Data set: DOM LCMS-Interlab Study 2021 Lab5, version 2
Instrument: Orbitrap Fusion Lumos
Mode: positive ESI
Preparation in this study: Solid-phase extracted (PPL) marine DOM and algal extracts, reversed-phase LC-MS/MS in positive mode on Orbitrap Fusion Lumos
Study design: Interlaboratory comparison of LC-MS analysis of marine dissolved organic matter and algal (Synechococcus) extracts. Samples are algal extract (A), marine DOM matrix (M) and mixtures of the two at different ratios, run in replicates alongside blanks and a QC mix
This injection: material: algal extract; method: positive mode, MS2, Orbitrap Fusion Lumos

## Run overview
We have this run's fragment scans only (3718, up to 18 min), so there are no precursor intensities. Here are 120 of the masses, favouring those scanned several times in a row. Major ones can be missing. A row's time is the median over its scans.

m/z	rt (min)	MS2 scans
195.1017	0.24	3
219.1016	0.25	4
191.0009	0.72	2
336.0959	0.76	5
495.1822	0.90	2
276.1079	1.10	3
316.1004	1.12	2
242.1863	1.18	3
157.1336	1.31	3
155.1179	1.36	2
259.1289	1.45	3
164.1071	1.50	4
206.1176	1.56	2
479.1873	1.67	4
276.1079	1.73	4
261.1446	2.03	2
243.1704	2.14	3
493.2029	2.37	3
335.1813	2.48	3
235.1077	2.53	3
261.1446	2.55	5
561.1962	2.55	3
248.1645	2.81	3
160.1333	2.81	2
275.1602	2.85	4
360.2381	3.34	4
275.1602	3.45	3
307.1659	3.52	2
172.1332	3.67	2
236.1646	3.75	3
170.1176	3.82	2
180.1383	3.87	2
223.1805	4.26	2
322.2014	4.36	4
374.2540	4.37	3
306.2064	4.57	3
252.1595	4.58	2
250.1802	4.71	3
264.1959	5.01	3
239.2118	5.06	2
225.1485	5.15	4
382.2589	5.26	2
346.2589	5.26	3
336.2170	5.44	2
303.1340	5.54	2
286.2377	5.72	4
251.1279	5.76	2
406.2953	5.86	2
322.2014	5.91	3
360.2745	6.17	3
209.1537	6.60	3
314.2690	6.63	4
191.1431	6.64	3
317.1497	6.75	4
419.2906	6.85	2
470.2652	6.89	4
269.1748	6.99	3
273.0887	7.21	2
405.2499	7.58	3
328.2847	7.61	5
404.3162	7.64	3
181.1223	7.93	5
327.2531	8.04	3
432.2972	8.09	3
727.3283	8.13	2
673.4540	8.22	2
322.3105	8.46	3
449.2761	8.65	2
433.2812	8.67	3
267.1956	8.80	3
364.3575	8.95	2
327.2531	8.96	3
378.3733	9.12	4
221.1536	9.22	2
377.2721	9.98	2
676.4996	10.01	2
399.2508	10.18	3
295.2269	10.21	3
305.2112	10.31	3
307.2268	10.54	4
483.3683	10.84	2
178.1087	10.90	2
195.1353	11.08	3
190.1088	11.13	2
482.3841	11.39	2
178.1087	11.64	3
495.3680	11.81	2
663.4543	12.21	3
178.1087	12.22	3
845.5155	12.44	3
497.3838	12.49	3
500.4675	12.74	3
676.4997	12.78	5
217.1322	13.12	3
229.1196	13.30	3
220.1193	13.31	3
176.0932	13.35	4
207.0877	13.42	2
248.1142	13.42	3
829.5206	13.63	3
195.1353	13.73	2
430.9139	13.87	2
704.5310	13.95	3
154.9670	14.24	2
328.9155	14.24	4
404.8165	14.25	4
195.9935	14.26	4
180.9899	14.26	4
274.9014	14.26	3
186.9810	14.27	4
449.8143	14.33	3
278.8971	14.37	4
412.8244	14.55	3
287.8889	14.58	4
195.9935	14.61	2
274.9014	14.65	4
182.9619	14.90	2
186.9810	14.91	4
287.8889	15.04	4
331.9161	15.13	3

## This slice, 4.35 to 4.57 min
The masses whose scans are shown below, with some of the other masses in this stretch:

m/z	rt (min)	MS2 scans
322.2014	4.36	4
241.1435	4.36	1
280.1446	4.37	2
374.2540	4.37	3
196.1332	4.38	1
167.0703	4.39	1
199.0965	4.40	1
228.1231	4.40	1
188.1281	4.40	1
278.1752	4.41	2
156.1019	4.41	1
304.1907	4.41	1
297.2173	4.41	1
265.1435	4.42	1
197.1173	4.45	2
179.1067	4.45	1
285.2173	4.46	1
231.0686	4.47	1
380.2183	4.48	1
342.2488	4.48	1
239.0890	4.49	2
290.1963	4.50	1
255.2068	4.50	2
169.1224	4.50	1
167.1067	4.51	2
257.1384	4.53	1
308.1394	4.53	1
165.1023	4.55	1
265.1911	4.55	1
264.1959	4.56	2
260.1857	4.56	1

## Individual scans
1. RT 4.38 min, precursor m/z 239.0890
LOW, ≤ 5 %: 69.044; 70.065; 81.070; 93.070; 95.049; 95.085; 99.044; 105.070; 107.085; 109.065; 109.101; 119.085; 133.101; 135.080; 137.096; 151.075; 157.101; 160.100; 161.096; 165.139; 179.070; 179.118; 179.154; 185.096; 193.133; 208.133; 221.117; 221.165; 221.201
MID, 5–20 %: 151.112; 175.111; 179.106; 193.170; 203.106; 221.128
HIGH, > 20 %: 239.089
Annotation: By mass alone: 137.096 C9H13O+, 109.101 C8H13+, 109.065 C7H9O+, 107.085 C8H11+, 99.044 C5H7O2+, 95.085 C7H11+, 95.049 C6H7O+, 93.070 C7H9+, 81.070 C6H9+, 70.065 C4H8N+, 69.044 C3H5N2+.

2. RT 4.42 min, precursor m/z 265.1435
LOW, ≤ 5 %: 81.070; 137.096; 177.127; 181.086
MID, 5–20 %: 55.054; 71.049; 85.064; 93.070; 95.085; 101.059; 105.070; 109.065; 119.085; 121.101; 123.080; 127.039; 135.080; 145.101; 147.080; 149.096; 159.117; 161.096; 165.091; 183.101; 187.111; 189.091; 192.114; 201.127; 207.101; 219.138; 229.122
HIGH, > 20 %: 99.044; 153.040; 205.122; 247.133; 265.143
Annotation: Ion formula C15H21O4+; adduct and structure open.
Peaks:
- 55.054 = C4H7+
- 71.049 = C4H7O+
- 81.070 = C6H9+
- 85.064 = C5H9O+
- 93.070 = C7H9+
- 95.085 = C7H11+
- 99.044 = C5H7O2+
- 101.059 = C5H9O2+
- 105.070 = C8H9+
- 109.065 = C7H9O+
- 119.085 = C9H11+
- 121.101 = C9H13+
- 123.080 = C8H11O+
- 127.039 = C6H7O3+
- 135.080 = C9H11O+
- 137.096 = C9H13O+
- 145.101 = C11H13+
- 147.080 = C10H11O+
- 149.096 = C10H13O+
- 159.117 = C12H15+
- 161.096 = C11H13O+
- 165.091 = C10H13O2+
- 177.127 = C12H17O+
- 181.086 = C10H13O3+
- 183.101 = C10H15O3+
- 187.111 = C13H15O+
- 189.091 = C12H13O2+
- 192.114 = C12H16O2+•
- 201.127 = C14H17O+
- 205.122 = C13H17O2+
- 207.101 = C12H15O3+
- 219.138 = C14H19O2+
- 229.122 = C15H17O2+
- 247.133 = C15H19O3+
- 265.143 = precursor

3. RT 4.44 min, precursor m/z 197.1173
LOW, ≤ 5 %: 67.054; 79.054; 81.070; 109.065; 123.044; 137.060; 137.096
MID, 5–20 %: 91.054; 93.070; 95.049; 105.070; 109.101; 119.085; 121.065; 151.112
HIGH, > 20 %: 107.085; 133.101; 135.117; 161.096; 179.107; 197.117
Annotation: [M+H]+ of Loliolide (C11H16O3); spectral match. C1C(O)CC2(C)OC(=O)C=C2C1(C)C.
Peaks:
- 79.054 = C6H7+
- 81.070 = C6H9+
- 91.054 = C7H7+
- 93.070 = C7H9+
- 95.049 = C6H7O+
- 105.070 = C8H9+
- 107.085 = C8H11+
- 109.065 = C7H9O+
- 109.101 = C8H13+
- 119.085 = C9H11+
- 121.065 = C8H9O+
- 123.044 = C7H7O2+
- 133.101 = C10H13+
- 135.117 = C10H15+
- 137.060 = C8H9O2+
- 137.096 = C9H13O+
- 151.112 = C10H15O+
- 161.096 = C11H13O+
- 179.107 = C11H15O2+
- 197.117 = precursor

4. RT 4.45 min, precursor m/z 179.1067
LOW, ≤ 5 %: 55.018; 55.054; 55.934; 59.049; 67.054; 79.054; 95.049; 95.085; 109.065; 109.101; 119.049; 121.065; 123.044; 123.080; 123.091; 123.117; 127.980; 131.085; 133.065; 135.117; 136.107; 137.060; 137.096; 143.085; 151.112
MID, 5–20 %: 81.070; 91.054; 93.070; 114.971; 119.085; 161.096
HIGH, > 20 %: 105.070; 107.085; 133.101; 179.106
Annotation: Ion formula C11H15O2+; adduct and structure open.
Peaks:
- 55.054 = C4H7+
- 59.049 = C3H7O+
- 67.054 = C5H7+
- 79.054 = C6H7+
- 81.070 = C6H9+
- 91.054 = C7H7+
- 93.070 = C7H9+
- 95.049 = C6H7O+
- 95.085 = C7H11+
- 105.070 = C8H9+
- 107.085 = C8H11+
- 109.065 = C7H9O+
- 109.101 = C8H13+
- 119.049 = C8H7O+
- 119.085 = C9H11+
- 121.065 = C8H9O+
- 123.044 = C7H7O2+
- 123.117 = C9H15+
- 131.085 = C10H11+
- 133.065 = C9H9O+
- 133.101 = C10H13+
- 135.117 = C10H15+
- 137.060 = C8H9O2+
- 137.096 = C9H13O+
- 151.112 = C10H15O+
- 161.096 = C11H13O+
- 179.106 = precursor

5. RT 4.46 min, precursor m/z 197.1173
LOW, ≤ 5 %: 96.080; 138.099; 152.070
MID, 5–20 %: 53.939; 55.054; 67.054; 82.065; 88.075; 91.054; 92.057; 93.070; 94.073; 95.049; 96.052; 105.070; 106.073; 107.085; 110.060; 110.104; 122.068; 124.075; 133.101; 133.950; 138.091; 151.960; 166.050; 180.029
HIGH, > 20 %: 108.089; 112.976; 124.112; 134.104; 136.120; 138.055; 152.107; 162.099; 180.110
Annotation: Ion formula C11H17O3+; adduct and structure open. This scan alone may not settle the call. Much of the strong signal is not assigned to this ion.

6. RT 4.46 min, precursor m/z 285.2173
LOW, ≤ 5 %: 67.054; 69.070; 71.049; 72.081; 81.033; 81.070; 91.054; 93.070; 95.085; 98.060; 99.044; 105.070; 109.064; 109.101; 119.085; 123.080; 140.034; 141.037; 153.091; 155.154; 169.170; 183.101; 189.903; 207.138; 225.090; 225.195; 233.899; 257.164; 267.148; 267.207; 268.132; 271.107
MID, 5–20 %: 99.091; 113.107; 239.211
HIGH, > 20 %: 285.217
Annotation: Ion formula C15H29N2O3+; adduct and structure open.
Peaks:
- 67.054 = C5H7+
- 69.070 = C5H9+
- 71.049 = C4H7O+
- 72.081 = C4H10N+
- 81.033 = C5H5O+
- 81.070 = C6H9+
- 91.054 = C7H7+
- 93.070 = C7H9+
- 95.085 = C7H11+
- 98.060 = C5H8NO+
- 99.044 = C5H7O2+
- 99.091 = C5H11N2+
- 105.070 = C8H9+
- 109.064 = C7H9O+
- 109.101 = C8H13+
- 113.107 = C6H13N2+
- 119.085 = C9H11+
- 123.080 = C8H11O+
- 140.034 = C6H6NO3+
- 153.091 = C9H13O2+
- 155.154 = C9H19N2+
- 169.170 = C10H21N2+
- 183.101 = C10H15O3+
- 207.138 = C13H19O2+
- 225.195 = C13H25N2O+
- 239.211 = C14H27N2O+
- 267.207 = C15H27N2O2+
- 285.217 = precursor

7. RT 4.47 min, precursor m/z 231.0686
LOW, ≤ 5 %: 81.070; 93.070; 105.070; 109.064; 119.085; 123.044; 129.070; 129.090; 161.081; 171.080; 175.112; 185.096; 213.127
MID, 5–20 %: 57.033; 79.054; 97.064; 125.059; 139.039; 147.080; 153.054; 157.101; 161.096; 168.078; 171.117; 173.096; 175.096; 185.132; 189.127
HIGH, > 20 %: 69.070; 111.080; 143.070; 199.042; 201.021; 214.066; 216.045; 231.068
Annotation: C10H15O4S+; most likely C10H14O4S as [M+H]+. No structure assigned.
Peaks:
- 57.033 = C3H5O+
- 69.070 = C5H9+
- 79.054 = C6H7+
- 81.070 = C6H9+
- 93.070 = C7H9+
- 97.064 = C6H9O+
- 105.070 = C8H9+
- 109.064 = C7H9O+
- 111.080 = C7H11O+
- 119.085 = C9H11+
- 125.059 = C7H9O2+
- 129.070 = C10H9+
- 129.090 = C7H13O2+
- 139.039 = C7H7O3+
- 143.070 = C7H11O3+
- 147.080 = C10H11O+
- 153.054 = C8H9O3+
- 161.081 = C7H13O4+
- 168.078 = C9H12O3+•
- 199.042 = C9H11O3S+
- 201.021 = C8H9O4S+
- 214.066 = C10H14O3S+•
- 216.045 = C9H12O4S+•
- 231.068 = precursor

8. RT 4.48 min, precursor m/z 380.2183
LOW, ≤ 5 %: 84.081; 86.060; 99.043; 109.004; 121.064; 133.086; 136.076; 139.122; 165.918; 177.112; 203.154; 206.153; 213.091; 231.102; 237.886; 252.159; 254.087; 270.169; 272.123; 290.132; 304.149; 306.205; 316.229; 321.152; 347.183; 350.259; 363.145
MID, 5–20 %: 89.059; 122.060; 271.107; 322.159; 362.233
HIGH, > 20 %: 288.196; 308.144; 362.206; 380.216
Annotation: Best ion formula, uncertain: C19H30N3O5+.
Peaks:
- 84.081 = C5H10N+
- 86.060 = C4H8NO+
- 99.043 = C5H7O2+
- 109.004 = C4HN2O2+
- 121.064 = C8H9O+
- 122.060 = C7H8NO+
- 136.076 = C8H10NO+
- 139.122 = C8H15N2+
- 203.154 = C13H19N2+
- 206.153 = C13H20NO+
- 252.159 = C14H22NO3+
- 270.169 = C14H24NO4+
- 272.123 = C11H18N3O5+
- 288.196 = C18H26NO2+
- 306.205 = C18H28NO3+
- 347.183 = C18H25N3O4+•
- 362.206 = C19H28N3O4+
- 380.216 = precursor

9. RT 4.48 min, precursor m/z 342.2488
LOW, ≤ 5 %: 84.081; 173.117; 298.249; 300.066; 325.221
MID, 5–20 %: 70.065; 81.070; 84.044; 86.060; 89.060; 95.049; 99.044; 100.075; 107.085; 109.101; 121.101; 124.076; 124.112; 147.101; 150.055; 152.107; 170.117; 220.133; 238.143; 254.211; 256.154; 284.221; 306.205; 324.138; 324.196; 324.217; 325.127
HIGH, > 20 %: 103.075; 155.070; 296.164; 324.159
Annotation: By mass alone: 124.112 C8H14N+, 124.076 C7H10NO+, 121.101 C9H13+, 109.101 C8H13+, 107.085 C8H11+, 103.075 C5H11O2+, 100.075 C5H10NO+, 99.044 C5H7O2+, 95.049 C6H7O+, 89.060 C4H9O2+, 86.060 C4H8NO+, 84.044 C4H6NO+, 81.070 C6H9+, 70.065 C4H8N+.

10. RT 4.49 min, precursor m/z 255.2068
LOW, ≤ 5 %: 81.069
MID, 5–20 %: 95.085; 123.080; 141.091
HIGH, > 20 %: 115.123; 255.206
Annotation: Ion formula C14H27N2O2+; adduct and structure open.
Peaks:
- 95.085 = C7H11+
- 115.123 = C6H15N2+
- 123.080 = C8H11O+
- 141.091 = C8H13O2+
- 255.206 = precursor

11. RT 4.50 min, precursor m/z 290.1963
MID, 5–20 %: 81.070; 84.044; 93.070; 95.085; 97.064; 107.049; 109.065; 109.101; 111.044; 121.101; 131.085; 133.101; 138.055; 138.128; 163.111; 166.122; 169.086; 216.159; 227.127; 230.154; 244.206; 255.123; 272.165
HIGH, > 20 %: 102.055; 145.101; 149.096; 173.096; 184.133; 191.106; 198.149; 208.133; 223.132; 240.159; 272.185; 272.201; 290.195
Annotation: C14H28NO5+; most likely C14H27NO5 as [M+H]+. No structure assigned.
Peaks:
- 81.070 = C6H9+
- 84.044 = C4H6NO+
- 93.070 = C7H9+
- 95.085 = C7H11+
- 97.064 = C6H9O+
- 102.055 = C4H8NO2+
- 107.049 = C7H7O+
- 109.065 = C7H9O+
- 109.101 = C8H13+
- 111.044 = C6H7O2+
- 121.101 = C9H13+
- 131.085 = C10H11+
- 133.101 = C10H13+
- 138.055 = C7H8NO2+
- 138.128 = C9H16N+
- 145.101 = C11H13+
- 149.096 = C10H13O+
- 163.111 = C11H15O+
- 173.096 = C12H13O+
- 184.133 = C10H18NO2+
- 191.106 = C12H15O2+
- 198.149 = C11H20NO2+
- 208.133 = C12H18NO2+
- 216.159 = C11H22NO3+
- 223.132 = C13H19O3+
- 227.127 = C12H19O4+
- 240.159 = C13H22NO3+
- 272.185 = C14H26NO4+
- 290.195 = precursor

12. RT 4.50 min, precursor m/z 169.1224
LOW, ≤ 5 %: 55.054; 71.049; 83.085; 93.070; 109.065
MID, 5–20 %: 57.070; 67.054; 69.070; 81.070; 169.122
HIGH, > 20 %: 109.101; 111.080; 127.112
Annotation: Ion formula C10H17O2+; adduct and structure open.
Peaks:
- 57.070 = C4H9+
- 67.054 = C5H7+
- 69.070 = C5H9+
- 81.070 = C6H9+
- 83.085 = C6H11+
- 93.070 = C7H9+
- 109.101 = C8H13+
- 111.080 = C7H11O+
- 127.112 = C8H15O+
- 169.122 = precursor

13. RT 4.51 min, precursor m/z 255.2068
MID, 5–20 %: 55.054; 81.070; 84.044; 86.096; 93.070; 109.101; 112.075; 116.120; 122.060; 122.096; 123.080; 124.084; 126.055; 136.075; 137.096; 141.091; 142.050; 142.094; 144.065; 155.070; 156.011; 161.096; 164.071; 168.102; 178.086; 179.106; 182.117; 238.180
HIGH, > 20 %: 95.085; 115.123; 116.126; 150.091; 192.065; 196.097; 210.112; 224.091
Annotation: Best ion formula, uncertain: C14H27N2O2+. Much of the strong signal is not assigned to this ion.

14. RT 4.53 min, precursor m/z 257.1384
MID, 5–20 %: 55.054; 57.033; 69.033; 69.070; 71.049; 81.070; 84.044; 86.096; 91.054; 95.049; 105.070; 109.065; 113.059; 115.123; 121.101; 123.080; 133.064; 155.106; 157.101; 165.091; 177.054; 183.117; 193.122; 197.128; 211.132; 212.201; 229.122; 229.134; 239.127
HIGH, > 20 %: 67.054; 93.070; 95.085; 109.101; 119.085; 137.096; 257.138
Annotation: C13H21O5+ fits the precursor's mass; [M+H]+ of C13H20O5. Structure not assigned.
Peaks:
- 55.054 = C4H7+
- 57.033 = C3H5O+
- 67.054 = C5H7+
- 69.033 = C4H5O+
- 69.070 = C5H9+
- 71.049 = C4H7O+
- 81.070 = C6H9+
- 91.054 = C7H7+
- 93.070 = C7H9+
- 95.049 = C6H7O+
- 95.085 = C7H11+
- 105.070 = C8H9+
- 109.065 = C7H9O+
- 109.101 = C8H13+
- 113.059 = C6H9O2+
- 119.085 = C9H11+
- 121.101 = C9H13+
- 123.080 = C8H11O+
- 133.064 = C9H9O+
- 137.096 = C9H13O+
- 155.106 = C9H15O2+
- 157.101 = C12H13+
- 165.091 = C10H13O2+
- 177.054 = C10H9O3+
- 193.122 = C12H17O2+
- 211.132 = C12H19O3+
- 239.127 = C13H19O4+
- 257.138 = precursor

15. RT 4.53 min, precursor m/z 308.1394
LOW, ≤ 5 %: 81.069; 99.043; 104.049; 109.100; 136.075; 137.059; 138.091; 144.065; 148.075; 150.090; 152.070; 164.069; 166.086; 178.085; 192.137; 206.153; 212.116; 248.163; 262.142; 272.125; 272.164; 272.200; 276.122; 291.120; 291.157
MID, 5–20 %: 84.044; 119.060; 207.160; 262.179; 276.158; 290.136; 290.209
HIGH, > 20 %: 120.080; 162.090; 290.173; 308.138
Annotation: By mass alone: 152.070 C8H10NO2+, 148.075 C9H10NO+, 138.091 C8H12NO+, 136.075 C8H10NO+, 109.100 C8H13+, 104.049 C7H6N+, 84.044 C4H6NO+, 81.069 C6H9+.

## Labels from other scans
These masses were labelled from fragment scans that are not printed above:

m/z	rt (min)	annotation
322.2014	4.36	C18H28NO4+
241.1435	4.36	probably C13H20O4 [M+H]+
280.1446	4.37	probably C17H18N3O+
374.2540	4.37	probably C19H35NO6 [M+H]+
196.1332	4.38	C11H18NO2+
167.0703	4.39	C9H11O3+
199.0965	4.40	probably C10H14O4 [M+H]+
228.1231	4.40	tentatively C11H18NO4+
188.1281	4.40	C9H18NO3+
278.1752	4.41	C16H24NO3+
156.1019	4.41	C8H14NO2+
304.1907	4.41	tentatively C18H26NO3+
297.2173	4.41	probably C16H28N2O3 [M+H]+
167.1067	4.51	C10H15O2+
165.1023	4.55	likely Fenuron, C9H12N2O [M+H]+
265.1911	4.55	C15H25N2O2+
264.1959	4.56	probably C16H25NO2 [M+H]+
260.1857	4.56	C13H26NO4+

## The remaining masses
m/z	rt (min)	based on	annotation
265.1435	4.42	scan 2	C15H21O4+
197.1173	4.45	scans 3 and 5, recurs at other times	putatively Loliolide, C11H16O3 [M+H]+ (perhaps background, or a peak's tail)
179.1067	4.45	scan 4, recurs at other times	C11H15O2+ (perhaps background, or a peak's tail)
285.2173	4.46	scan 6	C15H29N2O3+
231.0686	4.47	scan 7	probably C10H14O4S [M+H]+
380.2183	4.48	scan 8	tentatively C19H30N3O5+
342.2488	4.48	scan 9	unassigned
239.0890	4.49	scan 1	unassigned
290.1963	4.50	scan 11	probably C14H27NO5 [M+H]+
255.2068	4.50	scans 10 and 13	C14H27N2O2+
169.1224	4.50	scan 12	C10H17O2+
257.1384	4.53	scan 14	probably C13H20O5 [M+H]+
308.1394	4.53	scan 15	unassigned